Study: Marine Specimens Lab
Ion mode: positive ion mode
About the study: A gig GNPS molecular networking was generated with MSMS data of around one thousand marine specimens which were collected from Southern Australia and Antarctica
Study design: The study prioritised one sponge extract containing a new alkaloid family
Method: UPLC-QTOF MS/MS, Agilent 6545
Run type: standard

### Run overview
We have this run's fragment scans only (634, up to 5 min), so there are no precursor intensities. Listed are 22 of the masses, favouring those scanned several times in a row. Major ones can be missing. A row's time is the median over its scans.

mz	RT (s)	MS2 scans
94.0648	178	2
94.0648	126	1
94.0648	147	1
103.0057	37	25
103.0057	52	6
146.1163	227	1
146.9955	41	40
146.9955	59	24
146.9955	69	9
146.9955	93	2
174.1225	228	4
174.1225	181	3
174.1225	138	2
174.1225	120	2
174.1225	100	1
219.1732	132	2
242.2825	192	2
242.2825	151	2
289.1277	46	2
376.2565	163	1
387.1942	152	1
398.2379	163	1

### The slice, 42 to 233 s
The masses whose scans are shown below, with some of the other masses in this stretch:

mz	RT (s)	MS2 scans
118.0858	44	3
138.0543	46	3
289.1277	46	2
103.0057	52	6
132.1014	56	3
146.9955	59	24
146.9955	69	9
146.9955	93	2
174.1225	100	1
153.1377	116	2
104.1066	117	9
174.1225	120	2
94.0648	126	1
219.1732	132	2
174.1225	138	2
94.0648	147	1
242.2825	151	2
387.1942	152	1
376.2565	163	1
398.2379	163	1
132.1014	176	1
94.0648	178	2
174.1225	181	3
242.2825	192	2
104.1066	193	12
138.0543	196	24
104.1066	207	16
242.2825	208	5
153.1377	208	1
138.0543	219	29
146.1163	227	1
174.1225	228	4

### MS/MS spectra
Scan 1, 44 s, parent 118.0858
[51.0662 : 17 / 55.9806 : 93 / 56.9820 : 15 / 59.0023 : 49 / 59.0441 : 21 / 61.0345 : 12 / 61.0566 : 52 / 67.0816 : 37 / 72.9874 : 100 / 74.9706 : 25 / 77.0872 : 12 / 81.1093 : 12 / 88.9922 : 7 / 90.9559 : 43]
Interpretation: The ion is C5H12NO2+. Much of the strong signal is not assigned to this ion.

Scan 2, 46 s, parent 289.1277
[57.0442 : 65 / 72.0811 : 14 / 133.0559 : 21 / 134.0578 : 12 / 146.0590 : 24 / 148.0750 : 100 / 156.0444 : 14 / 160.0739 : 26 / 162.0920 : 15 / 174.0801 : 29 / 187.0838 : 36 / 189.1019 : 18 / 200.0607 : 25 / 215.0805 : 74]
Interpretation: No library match. Ranked ion formulas (unconfirmed): C14H17N4O3+, score 0.38. Low-mass fragments fit 72.0811 C4H10N+, 57.0442 C2H5N2+.

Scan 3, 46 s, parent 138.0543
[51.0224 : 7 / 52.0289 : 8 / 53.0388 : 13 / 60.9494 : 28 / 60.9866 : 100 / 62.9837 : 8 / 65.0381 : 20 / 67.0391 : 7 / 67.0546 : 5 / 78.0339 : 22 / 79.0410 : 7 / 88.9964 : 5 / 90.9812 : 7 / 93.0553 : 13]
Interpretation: The ion is C7H8NO2+. This scan alone may not settle the call. Much of the strong signal is not assigned to this ion.

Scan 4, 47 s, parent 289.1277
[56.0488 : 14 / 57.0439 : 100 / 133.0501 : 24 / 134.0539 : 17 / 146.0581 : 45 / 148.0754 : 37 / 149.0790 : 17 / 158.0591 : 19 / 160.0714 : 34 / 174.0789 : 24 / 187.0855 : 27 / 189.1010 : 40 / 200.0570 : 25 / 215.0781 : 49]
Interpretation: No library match. No formula scored well. Low-mass fragments fit 57.0439 C2H5N2+, 56.0488 C3H6N+.

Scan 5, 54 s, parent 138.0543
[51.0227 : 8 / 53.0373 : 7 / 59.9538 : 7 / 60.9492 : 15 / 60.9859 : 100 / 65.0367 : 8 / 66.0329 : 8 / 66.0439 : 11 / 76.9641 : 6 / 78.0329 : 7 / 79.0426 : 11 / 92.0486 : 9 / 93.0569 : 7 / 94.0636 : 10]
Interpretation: The ion is C7H8NO2+. Much of the strong signal is not assigned to this ion.

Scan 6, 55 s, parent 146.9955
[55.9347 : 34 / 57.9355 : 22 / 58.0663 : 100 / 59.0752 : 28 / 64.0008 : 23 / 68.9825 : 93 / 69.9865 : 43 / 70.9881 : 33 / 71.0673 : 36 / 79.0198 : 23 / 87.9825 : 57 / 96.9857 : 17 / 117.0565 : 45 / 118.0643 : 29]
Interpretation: Reads as inorganic or metal-containing ion. This scan alone may not settle the call. Confidence 0.78.

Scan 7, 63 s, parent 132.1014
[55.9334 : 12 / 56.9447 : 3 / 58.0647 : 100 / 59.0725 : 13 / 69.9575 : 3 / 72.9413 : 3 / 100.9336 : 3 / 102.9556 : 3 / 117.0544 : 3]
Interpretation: Ion C6H14NO2+, likely [M+H]+ of C6H13NO2; structure open. Confidence 0.72.
Peak formulas, by exact mass:
- m/z 58.0647 C3H8N+ (C3H6O2 lost)

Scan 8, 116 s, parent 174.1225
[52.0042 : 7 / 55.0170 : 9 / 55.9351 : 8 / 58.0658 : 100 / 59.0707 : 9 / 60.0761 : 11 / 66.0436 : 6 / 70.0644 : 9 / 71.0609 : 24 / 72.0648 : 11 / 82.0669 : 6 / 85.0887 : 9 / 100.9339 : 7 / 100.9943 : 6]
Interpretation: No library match. No formula scored well. Low-mass fragments fit 71.0609 C3H7N2+, 70.0644 C4H8N+, 58.0658 C3H8N+, 55.0170 C3H3O+.

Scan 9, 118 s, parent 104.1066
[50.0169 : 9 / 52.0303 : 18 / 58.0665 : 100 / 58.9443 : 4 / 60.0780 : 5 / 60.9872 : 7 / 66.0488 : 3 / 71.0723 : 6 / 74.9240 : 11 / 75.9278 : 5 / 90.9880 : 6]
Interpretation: Likely Choline, C[N+](C)(C)CCO (C5H14NO, [M]+). This scan alone may not settle the call. Confidence 0.84.
Peak formulas, by exact mass:
- m/z 58.0665 C3H8N+ dimethyliminium
Chance of each structure for C5H14NO [M]+:
- Choline, C[N+](C)(C)CCO, p=0.84
- something else, p=0.16

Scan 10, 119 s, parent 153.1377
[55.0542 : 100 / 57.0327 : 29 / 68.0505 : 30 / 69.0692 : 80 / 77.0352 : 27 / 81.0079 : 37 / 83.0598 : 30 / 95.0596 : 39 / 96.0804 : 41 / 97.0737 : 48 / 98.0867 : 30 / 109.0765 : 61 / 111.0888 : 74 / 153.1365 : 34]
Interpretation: The ion is C9H17N2+. Much of the strong signal is not assigned to this ion.

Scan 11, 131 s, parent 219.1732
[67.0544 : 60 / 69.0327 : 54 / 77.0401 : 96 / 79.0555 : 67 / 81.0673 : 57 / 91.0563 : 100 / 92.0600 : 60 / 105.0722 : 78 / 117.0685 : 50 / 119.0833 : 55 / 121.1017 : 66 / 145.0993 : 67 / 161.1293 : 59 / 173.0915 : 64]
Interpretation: The ion is C15H23O+. Much of the strong signal is not assigned to this ion.

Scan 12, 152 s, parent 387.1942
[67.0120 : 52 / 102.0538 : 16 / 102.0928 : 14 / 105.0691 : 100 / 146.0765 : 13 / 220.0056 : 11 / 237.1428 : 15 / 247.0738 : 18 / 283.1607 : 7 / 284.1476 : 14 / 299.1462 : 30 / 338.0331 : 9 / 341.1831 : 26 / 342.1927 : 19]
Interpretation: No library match. No formula scored well. Low-mass fragments fit 102.0538 C4H8NO2+.

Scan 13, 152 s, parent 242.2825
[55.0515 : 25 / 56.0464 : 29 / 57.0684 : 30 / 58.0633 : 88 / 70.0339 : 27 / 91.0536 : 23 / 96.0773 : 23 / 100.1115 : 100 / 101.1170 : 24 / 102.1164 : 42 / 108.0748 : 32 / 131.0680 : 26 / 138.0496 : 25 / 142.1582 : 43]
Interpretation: Best ion formula, uncertain: C16H36N+. Much of the strong signal is not assigned to this ion.

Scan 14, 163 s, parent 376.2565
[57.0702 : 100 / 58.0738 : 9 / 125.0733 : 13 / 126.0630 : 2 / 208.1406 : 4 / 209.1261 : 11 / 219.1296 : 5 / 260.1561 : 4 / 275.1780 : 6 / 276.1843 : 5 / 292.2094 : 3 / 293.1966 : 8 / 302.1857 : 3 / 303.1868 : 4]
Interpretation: Likely CC(C)(C)C(=O)Nc1cc(NC(=O)C(C)(C)C)cc(NC(=O)C(C)(C)C)c1 (C21H33N3O3, [M+H]+). This scan alone may not settle the call. Confidence 0.70.
Peak formulas, by exact mass:
- m/z 57.0702 C4H9+ (*C(C)(C)C)
Chance of each structure for C21H33N3O3 [M+H]+:
- CC(C)(C)C(=O)Nc1cc(NC(=O)C(C)(C)C)cc(NC(=O)C(C)(C)C)c1, p=0.70
- something else, p=0.30

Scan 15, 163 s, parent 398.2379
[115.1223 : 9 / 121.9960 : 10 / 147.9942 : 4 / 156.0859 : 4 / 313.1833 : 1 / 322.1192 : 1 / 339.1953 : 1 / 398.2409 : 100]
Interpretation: Comes out with scan 14, and together they fit one molecule, C21H33N3O3, as [M+H]+ there and [M+Na]+ here. [M+Na]+ of C21H33N3O3; best candidate, uncertain: CC(C)(C)C(=O)Nc1cc(NC(=O)C(C)(C)C)cc(NC(=O)C(C)(C)C)c1. Another ion of the same compound would help confirm this. Confidence 0.63.
Peak formulas, by exact mass:
- m/z 398.2409 C21H33N3NaO3+ (precursor)
- m/z 339.1953 C20H28NaO3+ (CH5N3 lost)
- m/z 115.1223 C6H15N2+

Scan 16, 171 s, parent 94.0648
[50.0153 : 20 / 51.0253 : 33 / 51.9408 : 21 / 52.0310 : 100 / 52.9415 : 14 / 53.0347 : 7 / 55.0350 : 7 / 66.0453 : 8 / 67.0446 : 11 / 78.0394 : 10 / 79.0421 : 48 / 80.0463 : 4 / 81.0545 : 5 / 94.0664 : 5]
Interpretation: Best ion formula, uncertain: C6H8N+. May be an in-source fragment. Confidence 0.89.

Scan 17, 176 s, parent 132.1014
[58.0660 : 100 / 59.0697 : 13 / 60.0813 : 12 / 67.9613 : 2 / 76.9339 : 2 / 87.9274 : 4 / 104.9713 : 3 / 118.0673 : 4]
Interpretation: Ion C6H14NO2+, likely [M+H]+ of C6H13NO2; structure open. This scan alone may not settle the call. Confidence 0.83.
Peak formulas, by exact mass:
- m/z 60.0813 C3H10N+ (C3H4O2 lost)
- m/z 58.0660 C3H8N+ (C3H6O2 lost)
Chance of each structure for C6H13NO2 [M+H]+:
- Alanine betaine, CC(C(=O)[O-])[N+](C)(C)C, p=0.23
- something else, p=0.77

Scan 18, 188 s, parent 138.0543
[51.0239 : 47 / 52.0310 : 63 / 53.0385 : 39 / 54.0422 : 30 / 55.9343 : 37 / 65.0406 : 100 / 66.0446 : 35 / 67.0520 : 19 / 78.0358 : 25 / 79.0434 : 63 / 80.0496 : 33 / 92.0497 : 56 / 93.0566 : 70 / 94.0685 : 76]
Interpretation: The ion is C7H8NO2+. This scan alone may not settle the call. Much of the strong signal is not assigned to this ion.

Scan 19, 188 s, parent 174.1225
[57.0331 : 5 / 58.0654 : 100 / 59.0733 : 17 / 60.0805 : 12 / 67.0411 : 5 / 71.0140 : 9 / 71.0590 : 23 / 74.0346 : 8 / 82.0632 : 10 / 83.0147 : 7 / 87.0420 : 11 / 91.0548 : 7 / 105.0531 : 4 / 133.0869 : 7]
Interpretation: Best ion formula, uncertain: C7H16N3O2+. Confidence 0.83.
Peak formulas, by exact mass:
- m/z 71.0590 C3H7N2+
- m/z 71.0140 C3H3O2+
- m/z 60.0805 C3H10N+
- m/z 58.0654 C3H8N+
- m/z 57.0331 C3H5O+

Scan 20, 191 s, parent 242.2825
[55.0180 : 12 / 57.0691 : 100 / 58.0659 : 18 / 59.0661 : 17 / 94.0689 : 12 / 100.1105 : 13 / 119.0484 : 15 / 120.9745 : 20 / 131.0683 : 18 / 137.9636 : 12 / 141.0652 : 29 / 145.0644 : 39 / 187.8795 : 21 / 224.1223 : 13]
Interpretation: Best ion formula, uncertain: C16H36N+. Much of the strong signal is not assigned to this ion.

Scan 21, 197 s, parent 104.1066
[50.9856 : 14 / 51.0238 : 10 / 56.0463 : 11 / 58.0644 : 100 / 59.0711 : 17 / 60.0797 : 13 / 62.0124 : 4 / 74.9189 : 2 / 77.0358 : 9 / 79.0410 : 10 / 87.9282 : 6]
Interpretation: Likely Choline, C[N+](C)(C)CCO (C5H14NO, [M]+). This scan alone may not settle the call. Confidence 0.86.
Peak formulas, by exact mass:
- m/z 60.0797 C3H10N+ protonated trimethylamine
- m/z 58.0644 C3H8N+ dimethyliminium
Chance of each structure for C5H14NO [M]+:
- Choline, C[N+](C)(C)CCO, p=0.86
- something else, p=0.14

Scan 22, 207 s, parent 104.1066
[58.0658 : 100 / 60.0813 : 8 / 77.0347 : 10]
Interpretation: The ion is C5H14NO+. Confidence 1.00. Class: Organonitrogen compounds.
Peak formulas, by exact mass:
- m/z 60.0813 C3H10N+ (C2H4O lost)
- m/z 58.0658 C3H8N+ (C2H6O lost)

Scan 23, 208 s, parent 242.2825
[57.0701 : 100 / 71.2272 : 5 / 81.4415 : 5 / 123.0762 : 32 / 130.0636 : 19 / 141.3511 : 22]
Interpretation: The ion is C16H36N+. Confidence 1.00.
Peak formulas, by exact mass:
- m/z 57.0701 C4H9+

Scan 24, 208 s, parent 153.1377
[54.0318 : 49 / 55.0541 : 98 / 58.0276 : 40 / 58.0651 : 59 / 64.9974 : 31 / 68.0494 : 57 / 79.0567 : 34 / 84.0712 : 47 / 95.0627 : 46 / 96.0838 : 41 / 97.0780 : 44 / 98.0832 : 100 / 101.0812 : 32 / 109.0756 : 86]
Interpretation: The ion is C9H17N2+.

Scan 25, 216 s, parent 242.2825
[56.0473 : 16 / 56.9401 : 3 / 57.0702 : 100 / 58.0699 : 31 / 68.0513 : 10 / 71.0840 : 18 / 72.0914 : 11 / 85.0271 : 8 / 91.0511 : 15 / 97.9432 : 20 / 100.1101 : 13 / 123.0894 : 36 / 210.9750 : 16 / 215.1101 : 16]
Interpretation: Best ion formula, uncertain: C16H36N+. Much of the strong signal is not assigned to this ion.

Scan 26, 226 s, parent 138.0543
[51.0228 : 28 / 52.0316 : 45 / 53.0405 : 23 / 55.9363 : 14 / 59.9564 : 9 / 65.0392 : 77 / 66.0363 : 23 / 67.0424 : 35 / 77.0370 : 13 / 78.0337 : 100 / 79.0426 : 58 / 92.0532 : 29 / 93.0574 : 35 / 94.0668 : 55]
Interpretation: The ion is C7H8NO2+. Confidence 1.00.
Peak formulas, by exact mass:
- m/z 78.0337 C5H4N+ (C2H4O2 lost)
- m/z 77.0370 C6H5+ (CH3NO2 lost)
- m/z 65.0392 C5H5+ (C2H3NO2 lost)
- m/z 51.0228 C4H3+ (C3H5NO2 lost)

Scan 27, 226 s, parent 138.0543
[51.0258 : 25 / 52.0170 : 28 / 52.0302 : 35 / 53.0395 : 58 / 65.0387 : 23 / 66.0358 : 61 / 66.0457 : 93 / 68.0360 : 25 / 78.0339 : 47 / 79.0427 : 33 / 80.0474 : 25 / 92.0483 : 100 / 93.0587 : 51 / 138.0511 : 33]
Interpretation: The ion is C7H8NO2+. Confidence 1.00. Class: Pyridines and derivatives.
Peak formulas, by exact mass:
- m/z 92.0483 C6H6N+ (CH2O2 lost)
- m/z 78.0339 C5H4N+ (C2H4O2 lost)
- m/z 65.0387 C5H5+ (C2H3NO2 lost)
- m/z 53.0395 C4H5+ (C3H3NO2 lost)
- m/z 52.0170 C3H2N+ (C4H6O2 lost)

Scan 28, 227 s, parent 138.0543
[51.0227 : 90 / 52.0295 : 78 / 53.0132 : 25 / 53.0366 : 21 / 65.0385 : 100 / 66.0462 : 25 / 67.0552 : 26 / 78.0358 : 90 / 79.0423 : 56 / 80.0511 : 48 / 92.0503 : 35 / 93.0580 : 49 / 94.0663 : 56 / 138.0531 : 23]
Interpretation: The ion is C7H8NO2+. Confidence 1.00.
Peak formulas, by exact mass:
- m/z 138.0531 C7H8NO2+ (precursor)
- m/z 94.0663 C6H8N+ (CO2 lost)
- m/z 92.0503 C6H6N+ (CH2O2 lost)
- m/z 67.0552 C5H7+ (C2HNO2 lost)
- m/z 65.0385 C5H5+ (C2H3NO2 lost)
- m/z 51.0227 C4H3+ (C3H5NO2 lost)

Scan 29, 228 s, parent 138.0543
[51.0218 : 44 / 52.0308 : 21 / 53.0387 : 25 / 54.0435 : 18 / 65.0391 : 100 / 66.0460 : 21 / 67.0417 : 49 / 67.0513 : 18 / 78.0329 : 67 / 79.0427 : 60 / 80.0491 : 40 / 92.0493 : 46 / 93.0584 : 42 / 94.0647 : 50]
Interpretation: The ion is C7H8NO2+. Confidence 1.00.
Peak formulas, by exact mass:
- m/z 94.0647 C6H8N+ (CO2 lost)
- m/z 92.0493 C6H6N+ (CH2O2 lost)
- m/z 80.0491 C5H6N+ (C2H2O2 lost)
- m/z 78.0329 C5H4N+ (C2H4O2 lost)
- m/z 65.0391 C5H5+ (C2H3NO2 lost)
- m/z 53.0387 C4H5+ (C3H3NO2 lost)
- m/z 51.0218 C4H3+ (C3H5NO2 lost)

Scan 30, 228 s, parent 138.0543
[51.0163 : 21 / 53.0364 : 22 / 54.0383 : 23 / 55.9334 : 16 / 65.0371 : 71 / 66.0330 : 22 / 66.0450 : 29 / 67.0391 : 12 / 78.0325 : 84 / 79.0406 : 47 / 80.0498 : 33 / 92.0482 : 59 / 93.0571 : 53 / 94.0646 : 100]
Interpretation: The ion is C7H8NO2+. Confidence 1.00. Class: Pyridines and derivatives.
Peak formulas, by exact mass:
- m/z 94.0646 C6H8N+ (CO2 lost)
- m/z 92.0482 C6H6N+ (CH2O2 lost)
- m/z 80.0498 C5H6N+ (C2H2O2 lost)
- m/z 78.0325 C5H4N+ (C2H4O2 lost)
- m/z 66.0330 C4H4N+ (C3H4O2 lost)
- m/z 65.0371 C5H5+ (C2H3NO2 lost)

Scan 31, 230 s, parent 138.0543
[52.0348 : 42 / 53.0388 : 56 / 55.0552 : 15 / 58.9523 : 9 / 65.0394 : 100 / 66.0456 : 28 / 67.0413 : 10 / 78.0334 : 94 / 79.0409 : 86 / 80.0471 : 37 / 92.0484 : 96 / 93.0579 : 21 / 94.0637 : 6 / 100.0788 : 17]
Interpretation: The ion is C7H8NO2+. Confidence 1.00.
Peak formulas, by exact mass:
- m/z 92.0484 C6H6N+ (CH2O2 lost)
- m/z 78.0334 C5H4N+ (C2H4O2 lost)
- m/z 65.0394 C5H5+ (C2H3NO2 lost)
- m/z 55.0552 C4H7+ (C3HNO2 lost)
- m/z 53.0388 C4H5+ (C3H3NO2 lost)

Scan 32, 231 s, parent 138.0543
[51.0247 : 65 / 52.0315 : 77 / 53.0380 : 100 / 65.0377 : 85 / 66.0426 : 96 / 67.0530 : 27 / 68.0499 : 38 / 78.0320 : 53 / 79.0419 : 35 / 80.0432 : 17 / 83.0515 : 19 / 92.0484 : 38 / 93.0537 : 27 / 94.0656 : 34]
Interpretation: The ion is C7H8NO2+. Confidence 1.00.
Peak formulas, by exact mass:
- m/z 94.0656 C6H8N+ (CO2 lost)
- m/z 92.0484 C6H6N+ (CH2O2 lost)
- m/z 68.0499 C4H6N+ (C3H2O2 lost)
- m/z 67.0530 C5H7+ (C2HNO2 lost)
- m/z 65.0377 C5H5+ (C2H3NO2 lost)
- m/z 53.0380 C4H5+ (C3H3NO2 lost)

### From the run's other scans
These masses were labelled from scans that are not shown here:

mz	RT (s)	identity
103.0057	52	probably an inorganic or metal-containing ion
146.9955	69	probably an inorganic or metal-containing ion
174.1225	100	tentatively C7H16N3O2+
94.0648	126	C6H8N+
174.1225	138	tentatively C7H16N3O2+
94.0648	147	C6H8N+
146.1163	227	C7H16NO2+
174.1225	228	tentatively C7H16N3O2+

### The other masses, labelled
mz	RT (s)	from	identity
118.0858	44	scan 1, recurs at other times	probably C5H12NO2+ (the spectrum may be mixed) (perhaps background, or a peak's tail)
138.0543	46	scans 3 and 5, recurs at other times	probably C7H8NO2+ (the spectrum may be mixed) (perhaps background, or a peak's tail)
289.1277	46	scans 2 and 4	unknown
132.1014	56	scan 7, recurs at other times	probably C6H13NO2 [M+H]+ (perhaps background, or a peak's tail)
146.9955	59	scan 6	probably an inorganic or metal-containing ion
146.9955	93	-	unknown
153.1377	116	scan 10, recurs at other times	probably C9H17N2+ (the spectrum may be mixed) (perhaps background, or a peak's tail)
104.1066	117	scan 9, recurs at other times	likely Choline, C5H14NO [M]+ (perhaps background, or a peak's tail)
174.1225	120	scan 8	unknown
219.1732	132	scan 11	probably C15H23O+ (the spectrum may be mixed)
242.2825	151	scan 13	tentatively C16H36N+ (the spectrum may be mixed)
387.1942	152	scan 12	unknown
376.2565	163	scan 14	likely CC(C)(C)C(=O)Nc1cc(NC(=O)C(C)(C)C)cc(NC(=O)C(C)(C)C)c1, C21H33N3O3 [M+H]+, usually a lab contaminant
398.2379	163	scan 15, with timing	probably [M+Na]+ of the molecule that gives 376.2565 (C21H33N3O3), usually a lab contaminant
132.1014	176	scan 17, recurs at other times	probably C6H13NO2 [M+H]+ (perhaps background, or a peak's tail)
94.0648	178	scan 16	tentatively C6H8N+
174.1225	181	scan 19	tentatively C7H16N3O2+
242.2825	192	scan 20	tentatively C16H36N+ (the spectrum may be mixed)
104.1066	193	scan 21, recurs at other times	likely Choline, C5H14NO [M]+ (perhaps background, or a peak's tail)
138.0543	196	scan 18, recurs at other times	probably C7H8NO2+ (the spectrum may be mixed) (perhaps background, or a peak's tail)
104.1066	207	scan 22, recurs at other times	C5H14NO+ (perhaps background, or a peak's tail)
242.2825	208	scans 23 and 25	C16H36N+
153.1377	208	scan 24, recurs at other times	probably C9H17N2+ (perhaps background, or a peak's tail)
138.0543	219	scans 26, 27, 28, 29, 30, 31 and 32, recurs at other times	C7H8NO2+ (perhaps background, or a peak's tail)

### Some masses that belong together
- At 163 s, 2 masses probably come from one molecule, likely CC(C)(C)C(=O)Nc1cc(NC(=O)C(C)(C)C)cc(NC(=O)C(C)(C)C)c1 (C21H33N3O3), usually a lab contaminant: 376.2565 [M+H]+ and 398.2379 [M+Na]+.